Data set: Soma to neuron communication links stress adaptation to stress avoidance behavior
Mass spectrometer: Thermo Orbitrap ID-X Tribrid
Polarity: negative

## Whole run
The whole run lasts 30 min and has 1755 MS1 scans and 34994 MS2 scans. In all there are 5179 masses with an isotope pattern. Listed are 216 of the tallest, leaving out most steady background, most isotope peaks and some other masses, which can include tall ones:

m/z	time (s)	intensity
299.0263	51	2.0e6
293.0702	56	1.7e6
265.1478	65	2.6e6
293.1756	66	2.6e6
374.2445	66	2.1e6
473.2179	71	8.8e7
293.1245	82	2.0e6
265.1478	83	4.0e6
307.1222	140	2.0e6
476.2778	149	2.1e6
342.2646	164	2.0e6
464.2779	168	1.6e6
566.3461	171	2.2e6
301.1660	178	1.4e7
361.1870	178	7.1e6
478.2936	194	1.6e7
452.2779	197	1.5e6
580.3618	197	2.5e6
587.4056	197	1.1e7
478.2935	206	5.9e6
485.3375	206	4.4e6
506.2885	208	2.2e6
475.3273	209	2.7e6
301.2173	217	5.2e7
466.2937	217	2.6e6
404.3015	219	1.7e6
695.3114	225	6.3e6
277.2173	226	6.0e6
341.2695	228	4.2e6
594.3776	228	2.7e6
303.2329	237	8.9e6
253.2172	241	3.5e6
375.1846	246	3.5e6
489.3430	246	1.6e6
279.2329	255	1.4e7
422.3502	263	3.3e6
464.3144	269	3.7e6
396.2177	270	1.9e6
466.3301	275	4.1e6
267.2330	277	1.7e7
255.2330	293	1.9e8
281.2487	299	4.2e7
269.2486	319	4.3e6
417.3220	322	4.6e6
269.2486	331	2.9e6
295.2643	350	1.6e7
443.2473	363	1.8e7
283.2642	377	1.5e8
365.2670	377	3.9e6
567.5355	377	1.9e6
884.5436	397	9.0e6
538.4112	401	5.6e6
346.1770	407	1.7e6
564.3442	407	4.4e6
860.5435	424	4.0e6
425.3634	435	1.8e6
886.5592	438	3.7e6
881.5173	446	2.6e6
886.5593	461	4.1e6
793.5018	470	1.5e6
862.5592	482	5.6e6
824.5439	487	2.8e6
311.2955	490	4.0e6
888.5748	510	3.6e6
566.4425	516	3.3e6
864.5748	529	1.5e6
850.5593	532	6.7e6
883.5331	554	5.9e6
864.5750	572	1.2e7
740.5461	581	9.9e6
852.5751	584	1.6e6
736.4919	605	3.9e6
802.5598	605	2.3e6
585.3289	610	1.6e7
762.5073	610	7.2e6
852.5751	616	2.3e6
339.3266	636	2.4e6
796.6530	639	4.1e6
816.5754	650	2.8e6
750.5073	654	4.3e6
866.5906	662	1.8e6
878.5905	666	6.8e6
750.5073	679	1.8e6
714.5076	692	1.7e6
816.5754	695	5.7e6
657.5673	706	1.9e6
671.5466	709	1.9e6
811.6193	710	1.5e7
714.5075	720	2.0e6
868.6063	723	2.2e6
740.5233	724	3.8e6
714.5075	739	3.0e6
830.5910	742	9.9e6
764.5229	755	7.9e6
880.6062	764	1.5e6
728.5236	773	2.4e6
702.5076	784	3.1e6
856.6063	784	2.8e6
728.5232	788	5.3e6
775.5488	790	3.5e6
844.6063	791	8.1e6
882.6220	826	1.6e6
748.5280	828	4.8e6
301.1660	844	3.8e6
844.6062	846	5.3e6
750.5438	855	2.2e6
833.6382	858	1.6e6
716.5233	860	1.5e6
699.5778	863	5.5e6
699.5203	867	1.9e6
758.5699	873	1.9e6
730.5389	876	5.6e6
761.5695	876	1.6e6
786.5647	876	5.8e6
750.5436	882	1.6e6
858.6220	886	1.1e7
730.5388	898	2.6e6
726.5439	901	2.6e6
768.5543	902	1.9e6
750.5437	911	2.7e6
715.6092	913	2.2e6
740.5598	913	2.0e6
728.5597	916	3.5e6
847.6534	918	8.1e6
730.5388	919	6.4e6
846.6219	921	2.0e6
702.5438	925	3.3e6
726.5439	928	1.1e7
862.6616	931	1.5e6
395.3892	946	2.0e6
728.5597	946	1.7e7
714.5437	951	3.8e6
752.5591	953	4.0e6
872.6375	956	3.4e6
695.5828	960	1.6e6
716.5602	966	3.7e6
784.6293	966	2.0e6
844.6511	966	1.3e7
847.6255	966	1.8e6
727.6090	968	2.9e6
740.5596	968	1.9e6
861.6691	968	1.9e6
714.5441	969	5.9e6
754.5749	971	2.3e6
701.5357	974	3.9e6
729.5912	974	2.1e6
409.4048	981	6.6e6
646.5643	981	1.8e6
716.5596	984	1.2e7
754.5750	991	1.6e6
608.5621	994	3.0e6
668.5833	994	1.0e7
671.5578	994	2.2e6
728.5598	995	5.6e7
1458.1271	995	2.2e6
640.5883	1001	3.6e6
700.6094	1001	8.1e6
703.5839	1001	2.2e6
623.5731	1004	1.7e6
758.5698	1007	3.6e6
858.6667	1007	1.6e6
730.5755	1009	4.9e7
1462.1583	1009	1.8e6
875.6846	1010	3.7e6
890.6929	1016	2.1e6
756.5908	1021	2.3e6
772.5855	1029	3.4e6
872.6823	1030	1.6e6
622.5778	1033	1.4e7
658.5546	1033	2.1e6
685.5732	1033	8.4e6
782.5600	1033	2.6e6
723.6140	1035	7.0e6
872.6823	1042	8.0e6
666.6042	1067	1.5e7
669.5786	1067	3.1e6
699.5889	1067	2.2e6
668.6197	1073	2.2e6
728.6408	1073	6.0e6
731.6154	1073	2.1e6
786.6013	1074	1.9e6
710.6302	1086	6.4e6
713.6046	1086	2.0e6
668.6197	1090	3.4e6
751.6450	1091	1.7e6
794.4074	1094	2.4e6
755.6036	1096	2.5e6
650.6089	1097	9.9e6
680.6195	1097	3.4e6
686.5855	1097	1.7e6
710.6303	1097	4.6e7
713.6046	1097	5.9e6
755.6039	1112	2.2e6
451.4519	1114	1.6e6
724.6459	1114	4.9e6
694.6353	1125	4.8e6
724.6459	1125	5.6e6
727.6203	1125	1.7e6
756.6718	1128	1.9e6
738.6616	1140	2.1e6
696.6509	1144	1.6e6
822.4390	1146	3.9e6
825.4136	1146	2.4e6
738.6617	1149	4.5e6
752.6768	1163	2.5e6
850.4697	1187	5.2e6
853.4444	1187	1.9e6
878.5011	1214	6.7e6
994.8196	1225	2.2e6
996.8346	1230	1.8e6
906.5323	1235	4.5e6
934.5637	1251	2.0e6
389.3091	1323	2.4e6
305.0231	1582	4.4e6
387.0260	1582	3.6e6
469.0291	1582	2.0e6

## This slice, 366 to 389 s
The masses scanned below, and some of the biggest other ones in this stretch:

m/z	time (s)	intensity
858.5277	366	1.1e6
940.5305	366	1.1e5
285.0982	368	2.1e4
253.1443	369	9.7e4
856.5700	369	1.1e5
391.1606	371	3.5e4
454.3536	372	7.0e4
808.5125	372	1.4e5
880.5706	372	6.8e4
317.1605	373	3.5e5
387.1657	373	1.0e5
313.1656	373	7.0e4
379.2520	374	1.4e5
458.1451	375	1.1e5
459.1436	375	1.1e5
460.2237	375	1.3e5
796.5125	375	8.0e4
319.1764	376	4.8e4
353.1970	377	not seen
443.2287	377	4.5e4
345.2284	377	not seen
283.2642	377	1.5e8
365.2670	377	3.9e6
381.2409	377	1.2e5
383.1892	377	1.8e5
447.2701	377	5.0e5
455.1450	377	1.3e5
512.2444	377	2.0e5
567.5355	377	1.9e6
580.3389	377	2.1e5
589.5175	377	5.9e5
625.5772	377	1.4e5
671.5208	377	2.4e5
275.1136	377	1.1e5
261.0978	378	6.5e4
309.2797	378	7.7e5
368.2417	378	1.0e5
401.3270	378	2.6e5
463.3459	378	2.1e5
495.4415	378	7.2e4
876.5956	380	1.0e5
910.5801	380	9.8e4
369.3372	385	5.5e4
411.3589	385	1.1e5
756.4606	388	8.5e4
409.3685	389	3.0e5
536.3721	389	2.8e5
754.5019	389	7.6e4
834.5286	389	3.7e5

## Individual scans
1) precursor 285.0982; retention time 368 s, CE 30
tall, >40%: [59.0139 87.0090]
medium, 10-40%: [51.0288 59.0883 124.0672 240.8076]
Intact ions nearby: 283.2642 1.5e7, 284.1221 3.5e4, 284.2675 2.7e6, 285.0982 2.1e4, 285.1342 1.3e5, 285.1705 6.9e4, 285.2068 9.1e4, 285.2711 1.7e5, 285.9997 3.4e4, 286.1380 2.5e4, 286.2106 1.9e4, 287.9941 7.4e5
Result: Composition C13H17O7-; not identified further. A better scan would help confirm this. Confidence 0.96. The spectrum may be mixed.
Peak assignments:
  m/z 87.0090 C3H3O3-
  m/z 59.0139 C2H3O2-

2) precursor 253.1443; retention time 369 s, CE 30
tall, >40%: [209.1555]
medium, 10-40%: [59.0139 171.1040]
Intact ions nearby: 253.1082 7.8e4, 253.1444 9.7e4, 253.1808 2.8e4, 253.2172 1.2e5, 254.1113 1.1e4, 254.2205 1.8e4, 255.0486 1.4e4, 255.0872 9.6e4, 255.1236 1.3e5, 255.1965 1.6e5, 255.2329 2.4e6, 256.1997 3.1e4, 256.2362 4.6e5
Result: Composition C14H21O4-; not identified further. Confidence 0.99.
Peak assignments:
  m/z 209.1555 C13H21O2-
  m/z 59.0139 C2H3O2-
Ranked candidates for C14H22O4 [M-H]-:
  C=C1C(=O)OC(CCCCCCCC)C1C(=O)O 8%
  none of these 92%

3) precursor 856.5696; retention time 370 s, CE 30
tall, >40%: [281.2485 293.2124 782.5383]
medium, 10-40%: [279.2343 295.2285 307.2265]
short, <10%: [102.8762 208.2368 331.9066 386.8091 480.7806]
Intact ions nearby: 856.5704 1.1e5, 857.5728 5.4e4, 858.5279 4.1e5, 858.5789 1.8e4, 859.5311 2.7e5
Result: [M+CH3COO]- of PC 36:4;O, C44H80NO9P. Confidence 0.94.
Peak assignments:
  m/z 295.2285 C18H31O3-
  m/z 293.2124 C18H29O3-
  m/z 281.2485 C18H33O2-

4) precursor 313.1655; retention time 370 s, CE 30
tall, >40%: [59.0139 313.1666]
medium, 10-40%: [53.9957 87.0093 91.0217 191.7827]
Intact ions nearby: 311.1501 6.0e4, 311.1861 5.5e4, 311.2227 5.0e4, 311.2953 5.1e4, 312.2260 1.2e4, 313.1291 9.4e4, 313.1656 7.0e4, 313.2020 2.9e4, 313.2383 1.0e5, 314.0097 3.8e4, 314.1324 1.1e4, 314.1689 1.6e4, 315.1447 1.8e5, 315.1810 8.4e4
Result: Composition C16H25O6-; not identified further. Confidence 0.93.
Peak assignments:
  m/z 313.1666 C16H25O6- precursor
  m/z 87.0093 C3H3O3-
  m/z 59.0139 C2H3O2-

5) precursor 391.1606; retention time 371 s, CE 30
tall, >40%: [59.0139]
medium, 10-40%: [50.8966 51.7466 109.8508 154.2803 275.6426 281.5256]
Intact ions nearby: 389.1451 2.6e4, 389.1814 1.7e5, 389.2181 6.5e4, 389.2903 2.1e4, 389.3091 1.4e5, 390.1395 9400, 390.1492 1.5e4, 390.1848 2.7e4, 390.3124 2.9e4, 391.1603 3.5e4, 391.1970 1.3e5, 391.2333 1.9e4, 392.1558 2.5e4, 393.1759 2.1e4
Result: Ion formula probably C17H27O10-. Much of the strong signal is not assigned to this ion. The spectrum may be mixed.

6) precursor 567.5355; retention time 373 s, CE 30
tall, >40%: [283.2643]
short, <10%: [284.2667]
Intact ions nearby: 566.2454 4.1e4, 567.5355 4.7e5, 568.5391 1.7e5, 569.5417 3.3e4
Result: Composition C36H71O4-; not identified further. Confidence 1.00.
Peak assignments:
  m/z 283.2643 C18H35O2-

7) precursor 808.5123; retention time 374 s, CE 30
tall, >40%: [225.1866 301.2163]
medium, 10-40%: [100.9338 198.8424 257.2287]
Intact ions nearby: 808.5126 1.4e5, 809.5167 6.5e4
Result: Ion formula probably C44H75NO10P-.

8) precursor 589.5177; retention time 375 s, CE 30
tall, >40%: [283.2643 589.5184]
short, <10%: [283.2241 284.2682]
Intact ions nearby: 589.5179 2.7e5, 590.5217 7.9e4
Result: Composition C36H70NaO4-; not identified further. Another ion of the same compound would help confirm this. Confidence 0.98.
Peak assignments:
  m/z 589.5184 C36H70NaO4- precursor
  m/z 283.2643 C18H35O2-

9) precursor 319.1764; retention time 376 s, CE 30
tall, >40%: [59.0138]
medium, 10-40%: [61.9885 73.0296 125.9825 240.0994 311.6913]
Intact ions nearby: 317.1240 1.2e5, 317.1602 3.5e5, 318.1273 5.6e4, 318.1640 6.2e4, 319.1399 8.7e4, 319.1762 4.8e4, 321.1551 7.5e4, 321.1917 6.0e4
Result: Composition C15H27O7-; not identified further. A better scan would help confirm this. Confidence 0.95. The spectrum may be mixed.
Peak assignments:
  m/z 73.0296 C3H5O2-
  m/z 59.0138 C2H3O2-

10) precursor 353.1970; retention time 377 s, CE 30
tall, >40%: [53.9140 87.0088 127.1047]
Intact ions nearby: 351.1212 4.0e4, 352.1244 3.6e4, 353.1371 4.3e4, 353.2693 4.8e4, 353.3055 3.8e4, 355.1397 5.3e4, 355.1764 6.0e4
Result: Ion formula probably C19H29O6-.

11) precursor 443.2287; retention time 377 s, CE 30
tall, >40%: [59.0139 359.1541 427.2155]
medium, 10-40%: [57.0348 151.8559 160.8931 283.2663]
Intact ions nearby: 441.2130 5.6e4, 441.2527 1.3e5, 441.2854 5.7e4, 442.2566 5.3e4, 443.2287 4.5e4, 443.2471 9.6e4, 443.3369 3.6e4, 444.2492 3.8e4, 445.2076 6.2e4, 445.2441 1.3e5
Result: Ion formula probably C22H35O9-. Another ion of the same compound would help confirm this. Much of the strong signal is not assigned to this ion. The spectrum may be mixed.

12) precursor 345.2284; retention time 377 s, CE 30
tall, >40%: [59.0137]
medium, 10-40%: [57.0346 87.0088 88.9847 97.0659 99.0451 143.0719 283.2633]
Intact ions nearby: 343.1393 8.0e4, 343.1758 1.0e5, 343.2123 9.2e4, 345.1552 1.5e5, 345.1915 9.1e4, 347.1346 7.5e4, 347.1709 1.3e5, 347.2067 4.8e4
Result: Ion formula probably C18H33O6-. Confidence 0.85.
Peak assignments:
  m/z 143.0719 C7H11O3-
  m/z 99.0451 C5H7O2-
  m/z 97.0659 C6H9O-
  m/z 87.0088 C3H3O3-
  m/z 59.0137 C2H3O2-
  m/z 57.0346 C3H5O-

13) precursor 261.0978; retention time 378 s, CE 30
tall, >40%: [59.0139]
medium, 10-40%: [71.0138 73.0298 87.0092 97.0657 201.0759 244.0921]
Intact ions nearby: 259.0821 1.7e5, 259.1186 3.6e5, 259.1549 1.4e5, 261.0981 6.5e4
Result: Composition C11H17O7-; not identified further. Confidence 0.97.
Peak assignments:
  m/z 201.0759 C9H13O5-
  m/z 97.0657 C6H9O-
  m/z 87.0092 C3H3O3-
  m/z 73.0298 C3H5O2-
  m/z 71.0138 C3H3O2-
  m/z 59.0139 C2H3O2-

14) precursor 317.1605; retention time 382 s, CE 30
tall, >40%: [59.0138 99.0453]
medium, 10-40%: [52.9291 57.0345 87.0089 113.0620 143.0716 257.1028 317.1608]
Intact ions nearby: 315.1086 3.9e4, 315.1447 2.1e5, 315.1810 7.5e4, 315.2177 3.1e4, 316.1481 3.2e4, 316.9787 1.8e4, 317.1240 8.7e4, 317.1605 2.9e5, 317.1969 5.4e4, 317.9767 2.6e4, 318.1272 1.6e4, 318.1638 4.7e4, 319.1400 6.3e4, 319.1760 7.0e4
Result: Composition C15H25O7-; not identified further. Confidence 0.92.
Peak assignments:
  m/z 317.1608 C15H25O7- precursor
  m/z 257.1028 C12H17O6-
  m/z 143.0716 C7H11O3-
  m/z 99.0453 C5H7O2-
  m/z 87.0089 C3H3O3-
  m/z 59.0138 C2H3O2-
  m/z 57.0345 C3H5O-

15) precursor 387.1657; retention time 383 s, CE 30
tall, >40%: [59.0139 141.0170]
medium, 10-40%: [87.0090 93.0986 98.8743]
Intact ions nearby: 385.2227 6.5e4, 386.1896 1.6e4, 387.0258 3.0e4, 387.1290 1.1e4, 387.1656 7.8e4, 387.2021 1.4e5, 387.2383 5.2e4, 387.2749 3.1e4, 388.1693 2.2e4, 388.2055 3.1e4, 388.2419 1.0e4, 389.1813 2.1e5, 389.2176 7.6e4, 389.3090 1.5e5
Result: Composition C18H27O9-; not identified further. Confidence 0.90.
Peak assignments:
  m/z 87.0090 C3H3O3-
  m/z 59.0139 C2H3O2-

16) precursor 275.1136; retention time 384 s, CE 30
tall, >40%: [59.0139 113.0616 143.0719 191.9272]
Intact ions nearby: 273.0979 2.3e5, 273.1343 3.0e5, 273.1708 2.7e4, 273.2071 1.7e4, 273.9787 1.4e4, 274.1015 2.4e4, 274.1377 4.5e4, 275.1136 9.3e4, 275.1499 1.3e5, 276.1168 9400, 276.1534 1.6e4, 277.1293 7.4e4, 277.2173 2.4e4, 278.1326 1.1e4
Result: Composition C12H19O7-; not identified further. Confidence 0.93.
Peak assignments:
  m/z 143.0719 C7H11O3-
  m/z 113.0616 C6H9O2-
  m/z 59.0139 C2H3O2-

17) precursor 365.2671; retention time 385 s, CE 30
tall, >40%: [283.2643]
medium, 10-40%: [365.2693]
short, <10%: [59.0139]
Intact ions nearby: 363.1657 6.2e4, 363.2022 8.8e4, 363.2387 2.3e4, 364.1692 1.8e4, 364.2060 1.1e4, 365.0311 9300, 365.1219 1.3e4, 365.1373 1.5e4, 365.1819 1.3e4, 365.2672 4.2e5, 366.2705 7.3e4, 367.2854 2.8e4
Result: Composition C20H38NaO4-; not identified further. Another ion of the same compound would help confirm this. Confidence 0.95.
Peak assignments:
  m/z 365.2693 C20H38NaO4- precursor
  m/z 283.2643 C18H35O2-
  m/z 59.0139 C2H3O2-

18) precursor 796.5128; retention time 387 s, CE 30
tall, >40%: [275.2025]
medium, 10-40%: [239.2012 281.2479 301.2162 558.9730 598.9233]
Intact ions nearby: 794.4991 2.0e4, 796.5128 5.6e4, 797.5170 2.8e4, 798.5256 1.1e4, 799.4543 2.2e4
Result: Ion formula probably C43H75NO10P-.
Peak assignments:
  m/z 281.2479 C18H33O2-
  m/z 275.2025 C18H27O2-
  m/z 239.2012 C15H27O2-

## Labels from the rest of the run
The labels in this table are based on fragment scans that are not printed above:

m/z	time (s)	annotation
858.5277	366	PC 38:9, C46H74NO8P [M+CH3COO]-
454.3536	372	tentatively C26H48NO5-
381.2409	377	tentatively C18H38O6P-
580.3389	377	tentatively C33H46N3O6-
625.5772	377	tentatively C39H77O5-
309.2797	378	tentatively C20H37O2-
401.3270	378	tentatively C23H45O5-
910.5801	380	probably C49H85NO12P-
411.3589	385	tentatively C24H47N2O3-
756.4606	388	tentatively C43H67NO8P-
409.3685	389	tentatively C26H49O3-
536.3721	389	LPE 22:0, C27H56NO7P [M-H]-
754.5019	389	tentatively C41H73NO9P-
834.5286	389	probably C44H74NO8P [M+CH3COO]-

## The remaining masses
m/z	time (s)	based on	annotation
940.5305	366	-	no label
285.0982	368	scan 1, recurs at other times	probably C13H17O7- (the spectrum may be mixed) (perhaps background, or a peak's tail)
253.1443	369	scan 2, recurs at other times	C14H21O4- (perhaps background, or a peak's tail)
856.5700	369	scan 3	PC 36:4;O, C44H80NO9P [M+CH3COO]-
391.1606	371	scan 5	tentatively C17H27O10- (the spectrum may be mixed)
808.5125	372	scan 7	tentatively C44H75NO10P-
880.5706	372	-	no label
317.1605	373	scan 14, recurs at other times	C15H25O7- (perhaps background, or a peak's tail)
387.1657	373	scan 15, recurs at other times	C18H27O9- (perhaps background, or a peak's tail)
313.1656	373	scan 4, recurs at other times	C16H25O6- (perhaps background, or a peak's tail)
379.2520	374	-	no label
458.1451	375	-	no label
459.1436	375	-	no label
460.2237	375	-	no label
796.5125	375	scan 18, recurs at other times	tentatively C43H75NO10P- (perhaps background, or a peak's tail)
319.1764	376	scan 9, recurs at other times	probably C15H27O7- (the spectrum may be mixed) (perhaps background, or a peak's tail)
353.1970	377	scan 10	tentatively C19H29O6- (not in the survey scan, so doubtful)
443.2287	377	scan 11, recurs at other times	tentatively C22H35O9- (the spectrum may be mixed) (perhaps background, or a peak's tail)
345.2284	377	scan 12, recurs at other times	tentatively C18H33O6- (not in the survey scan, so doubtful) (perhaps background, or a peak's tail)
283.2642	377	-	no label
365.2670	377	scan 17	probably C20H38NaO4-
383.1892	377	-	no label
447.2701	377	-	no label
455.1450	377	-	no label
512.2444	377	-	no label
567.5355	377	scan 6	C36H71O4-
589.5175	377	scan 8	probably C36H70NaO4-
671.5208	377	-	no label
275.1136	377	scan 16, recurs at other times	C12H19O7- (perhaps background, or a peak's tail)
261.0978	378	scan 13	C11H17O7-
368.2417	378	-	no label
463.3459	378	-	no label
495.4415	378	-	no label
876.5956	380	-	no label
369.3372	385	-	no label